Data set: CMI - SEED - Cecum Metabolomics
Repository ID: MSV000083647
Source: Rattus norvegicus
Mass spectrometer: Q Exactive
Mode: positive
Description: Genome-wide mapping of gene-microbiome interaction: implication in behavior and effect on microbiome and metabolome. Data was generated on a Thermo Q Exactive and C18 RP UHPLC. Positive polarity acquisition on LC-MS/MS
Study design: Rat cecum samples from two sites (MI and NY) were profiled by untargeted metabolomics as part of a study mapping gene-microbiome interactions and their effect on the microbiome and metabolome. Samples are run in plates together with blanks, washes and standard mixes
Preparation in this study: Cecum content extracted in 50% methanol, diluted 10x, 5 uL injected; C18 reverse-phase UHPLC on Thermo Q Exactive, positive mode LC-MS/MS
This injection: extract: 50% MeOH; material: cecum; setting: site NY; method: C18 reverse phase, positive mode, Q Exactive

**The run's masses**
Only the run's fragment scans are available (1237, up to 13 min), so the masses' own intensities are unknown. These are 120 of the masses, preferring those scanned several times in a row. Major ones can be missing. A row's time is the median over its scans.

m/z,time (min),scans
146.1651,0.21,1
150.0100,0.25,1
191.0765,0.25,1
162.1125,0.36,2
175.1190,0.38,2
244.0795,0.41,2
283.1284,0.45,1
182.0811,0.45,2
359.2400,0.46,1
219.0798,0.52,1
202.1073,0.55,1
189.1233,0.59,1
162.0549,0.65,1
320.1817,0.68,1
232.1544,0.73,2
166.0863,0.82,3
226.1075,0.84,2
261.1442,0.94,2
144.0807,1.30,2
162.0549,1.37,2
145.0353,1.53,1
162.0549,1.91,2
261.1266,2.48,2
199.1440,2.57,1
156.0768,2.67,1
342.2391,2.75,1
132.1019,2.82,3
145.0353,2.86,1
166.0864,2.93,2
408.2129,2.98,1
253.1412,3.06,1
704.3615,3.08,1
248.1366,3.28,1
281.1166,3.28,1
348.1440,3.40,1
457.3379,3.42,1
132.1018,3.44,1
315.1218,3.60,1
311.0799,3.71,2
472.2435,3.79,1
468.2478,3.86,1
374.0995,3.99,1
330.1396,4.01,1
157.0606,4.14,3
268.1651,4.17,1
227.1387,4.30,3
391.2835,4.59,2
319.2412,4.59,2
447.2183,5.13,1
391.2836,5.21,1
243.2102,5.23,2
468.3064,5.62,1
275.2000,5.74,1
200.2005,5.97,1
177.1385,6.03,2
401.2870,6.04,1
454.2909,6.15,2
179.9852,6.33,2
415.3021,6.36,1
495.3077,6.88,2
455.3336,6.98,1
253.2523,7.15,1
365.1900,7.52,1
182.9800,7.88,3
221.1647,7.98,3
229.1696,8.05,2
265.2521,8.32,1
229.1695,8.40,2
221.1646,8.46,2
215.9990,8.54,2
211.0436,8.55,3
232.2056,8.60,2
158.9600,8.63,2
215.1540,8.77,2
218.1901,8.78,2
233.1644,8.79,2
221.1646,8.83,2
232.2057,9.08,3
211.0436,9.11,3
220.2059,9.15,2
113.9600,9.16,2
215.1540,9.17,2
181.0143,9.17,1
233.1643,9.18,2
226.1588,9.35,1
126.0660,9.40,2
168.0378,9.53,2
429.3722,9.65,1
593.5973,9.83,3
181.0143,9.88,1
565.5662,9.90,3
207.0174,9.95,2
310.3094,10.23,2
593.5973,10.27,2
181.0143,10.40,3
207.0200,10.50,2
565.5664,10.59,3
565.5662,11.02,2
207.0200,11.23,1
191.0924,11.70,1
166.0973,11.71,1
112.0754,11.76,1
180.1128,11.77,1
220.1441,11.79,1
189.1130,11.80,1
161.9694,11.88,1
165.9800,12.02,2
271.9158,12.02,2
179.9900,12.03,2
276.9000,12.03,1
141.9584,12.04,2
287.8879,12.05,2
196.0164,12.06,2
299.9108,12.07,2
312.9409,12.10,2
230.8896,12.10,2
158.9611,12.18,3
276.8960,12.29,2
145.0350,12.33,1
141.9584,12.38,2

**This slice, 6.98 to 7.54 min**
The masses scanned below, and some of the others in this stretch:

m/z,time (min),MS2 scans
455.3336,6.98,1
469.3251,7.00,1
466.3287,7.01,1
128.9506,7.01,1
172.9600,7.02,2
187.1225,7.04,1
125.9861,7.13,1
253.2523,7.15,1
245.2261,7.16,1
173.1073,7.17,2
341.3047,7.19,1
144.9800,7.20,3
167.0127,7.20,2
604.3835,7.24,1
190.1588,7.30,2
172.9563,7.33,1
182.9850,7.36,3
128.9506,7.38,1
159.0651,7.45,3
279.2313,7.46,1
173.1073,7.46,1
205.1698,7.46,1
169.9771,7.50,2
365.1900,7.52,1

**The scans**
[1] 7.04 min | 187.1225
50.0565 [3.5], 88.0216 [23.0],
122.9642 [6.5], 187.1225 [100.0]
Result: Tentative composition C12H15N2+. This scan alone may not settle the call.

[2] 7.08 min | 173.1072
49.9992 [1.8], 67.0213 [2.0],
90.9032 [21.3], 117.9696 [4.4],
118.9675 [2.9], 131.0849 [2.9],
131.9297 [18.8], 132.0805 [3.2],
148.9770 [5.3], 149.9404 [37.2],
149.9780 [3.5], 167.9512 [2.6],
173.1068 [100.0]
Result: Likely inorganic or metal-containing ion. (p = 0.80)

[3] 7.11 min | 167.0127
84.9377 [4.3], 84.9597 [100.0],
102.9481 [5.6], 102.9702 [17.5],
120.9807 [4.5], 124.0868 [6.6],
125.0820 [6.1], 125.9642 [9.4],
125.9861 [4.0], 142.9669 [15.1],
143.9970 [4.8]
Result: Likely inorganic or metal-containing ion. (p = 0.80)

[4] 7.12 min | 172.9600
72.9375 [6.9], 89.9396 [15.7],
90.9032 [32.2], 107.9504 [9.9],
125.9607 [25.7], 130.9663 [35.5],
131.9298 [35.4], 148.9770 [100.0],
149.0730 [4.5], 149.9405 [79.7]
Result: Likely inorganic or metal-containing ion. (p = 0.80)

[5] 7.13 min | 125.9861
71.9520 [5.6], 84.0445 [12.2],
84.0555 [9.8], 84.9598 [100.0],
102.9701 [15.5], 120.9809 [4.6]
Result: Likely calcium adduct ion: CaC3H4NO2+. (p = 0.65)

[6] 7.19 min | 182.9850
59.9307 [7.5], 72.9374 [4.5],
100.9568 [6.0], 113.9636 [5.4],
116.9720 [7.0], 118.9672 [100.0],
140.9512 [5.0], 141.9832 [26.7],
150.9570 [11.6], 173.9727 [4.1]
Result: Likely inorganic or metal-containing ion. (p = 0.80)

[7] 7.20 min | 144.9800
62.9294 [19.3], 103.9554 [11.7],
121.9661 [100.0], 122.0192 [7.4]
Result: Likely inorganic or metal-containing ion. This scan alone may not settle the call. (p = 0.78)

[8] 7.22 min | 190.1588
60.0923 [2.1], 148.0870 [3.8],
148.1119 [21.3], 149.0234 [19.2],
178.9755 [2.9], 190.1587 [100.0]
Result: The ion is C13H20N+.

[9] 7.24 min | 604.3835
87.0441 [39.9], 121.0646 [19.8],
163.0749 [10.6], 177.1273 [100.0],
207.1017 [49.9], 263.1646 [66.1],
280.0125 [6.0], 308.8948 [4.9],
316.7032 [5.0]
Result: [M+NH4]+ of C34H50O8, probably Cc1cc(CCC(=O)OCCOCCOCCOC(=O)CCc2cc(C)c(O)c(C(C)(C)C)c2)cc(C(C)(C)C)c1O. (p = 0.84). Class: Benzene and substituted derivatives.
Fragment ions:
87.0441 = C4H7O2+
121.0646 = C8H9O+
163.0749 = C10H11O2+
177.1273 = C12H17O+ (*Cc1cc(C)c(O)c(C(C)(C)C)c1)
207.1017 = C12H15O3+
263.1646 = C16H23O3+ (*CCOC(=O)CCc1cc(C)c(O)c(C(C)(C)C)c1)
Structure candidates for C34H50O8 [M+NH4]+, most likely first:
Cc1cc(CCC(=O)OCCOCCOCCOC(=O)CCc2cc(C)c(O)c(C(C)(C)C)c2)cc(C(C)(C)C)c1O: 0.84
none of these: 0.16

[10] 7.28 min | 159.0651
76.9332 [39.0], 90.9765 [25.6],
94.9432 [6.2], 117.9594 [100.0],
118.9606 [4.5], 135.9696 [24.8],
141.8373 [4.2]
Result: Likely inorganic or metal-containing ion. (p = 0.80)

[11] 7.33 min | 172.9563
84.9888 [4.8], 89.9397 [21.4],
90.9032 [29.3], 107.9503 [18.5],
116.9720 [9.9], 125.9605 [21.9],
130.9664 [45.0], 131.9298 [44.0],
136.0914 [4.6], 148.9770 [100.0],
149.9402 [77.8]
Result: Likely inorganic or metal-containing ion. (p = 0.80)

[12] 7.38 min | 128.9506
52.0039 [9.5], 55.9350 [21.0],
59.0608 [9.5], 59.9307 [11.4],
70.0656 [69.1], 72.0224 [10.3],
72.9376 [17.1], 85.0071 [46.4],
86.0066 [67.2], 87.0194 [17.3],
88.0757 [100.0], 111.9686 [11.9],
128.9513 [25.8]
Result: Likely iron adduct ion: FeC2H3NO2+. This scan alone may not settle the call. (p = 0.95)

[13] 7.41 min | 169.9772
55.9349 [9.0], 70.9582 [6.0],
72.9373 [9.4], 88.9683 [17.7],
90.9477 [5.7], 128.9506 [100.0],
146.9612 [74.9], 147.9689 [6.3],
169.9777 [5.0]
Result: Likely inorganic or metal-containing ion. (p = 0.80)

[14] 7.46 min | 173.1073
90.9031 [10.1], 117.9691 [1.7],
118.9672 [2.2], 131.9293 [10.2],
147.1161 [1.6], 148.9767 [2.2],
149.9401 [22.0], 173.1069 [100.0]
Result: Likely inorganic or metal-containing ion. (p = 0.80)

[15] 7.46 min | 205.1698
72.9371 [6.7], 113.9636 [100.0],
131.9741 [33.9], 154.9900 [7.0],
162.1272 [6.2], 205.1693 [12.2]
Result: Tentative composition C13H21N2+. The call may need more than this one scan. Some main peaks are unassigned, so the spectrum may be mixed.

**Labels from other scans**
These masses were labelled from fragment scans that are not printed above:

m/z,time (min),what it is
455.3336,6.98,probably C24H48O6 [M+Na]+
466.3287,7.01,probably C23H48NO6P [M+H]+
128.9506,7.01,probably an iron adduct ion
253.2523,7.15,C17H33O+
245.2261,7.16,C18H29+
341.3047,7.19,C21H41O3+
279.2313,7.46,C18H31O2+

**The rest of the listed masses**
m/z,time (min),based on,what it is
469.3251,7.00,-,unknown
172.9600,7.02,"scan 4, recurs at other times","probably an inorganic or metal-containing ion (perhaps background, or a peak's tail)"
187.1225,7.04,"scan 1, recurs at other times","tentatively C12H15N2+ (perhaps background, or a peak's tail)"
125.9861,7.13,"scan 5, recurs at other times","probably a calcium adduct ion (perhaps background, or a peak's tail)"
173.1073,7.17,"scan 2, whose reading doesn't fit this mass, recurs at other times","unknown (perhaps background, or a peak's tail)"
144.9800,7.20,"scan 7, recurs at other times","probably an inorganic or metal-containing ion (perhaps background, or a peak's tail)"
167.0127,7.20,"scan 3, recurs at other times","probably an inorganic or metal-containing ion (perhaps background, or a peak's tail)"
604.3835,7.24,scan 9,"likely Cc1cc(CCC(=O)OCCOCCOCCOC(=O)CCc2cc(C)c(O)c(C(C)(C)C)c2)cc(C(C)(C)C)c1O, C34H50O8 [M+NH4]+, usually a lab contaminant"
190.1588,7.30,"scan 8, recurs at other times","probably C13H20N+ (perhaps background, or a peak's tail)"
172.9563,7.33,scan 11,probably an inorganic or metal-containing ion
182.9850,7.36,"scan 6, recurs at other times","probably an inorganic or metal-containing ion (perhaps background, or a peak's tail)"
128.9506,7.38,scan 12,probably an iron adduct ion
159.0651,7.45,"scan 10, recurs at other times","probably an inorganic or metal-containing ion (perhaps background, or a peak's tail)"
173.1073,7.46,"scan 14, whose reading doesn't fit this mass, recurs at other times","unknown (perhaps background, or a peak's tail)"
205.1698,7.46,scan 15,tentatively C13H21N2+ (the spectrum may be mixed)
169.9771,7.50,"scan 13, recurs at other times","probably an inorganic or metal-containing ion (perhaps background, or a peak's tail)"
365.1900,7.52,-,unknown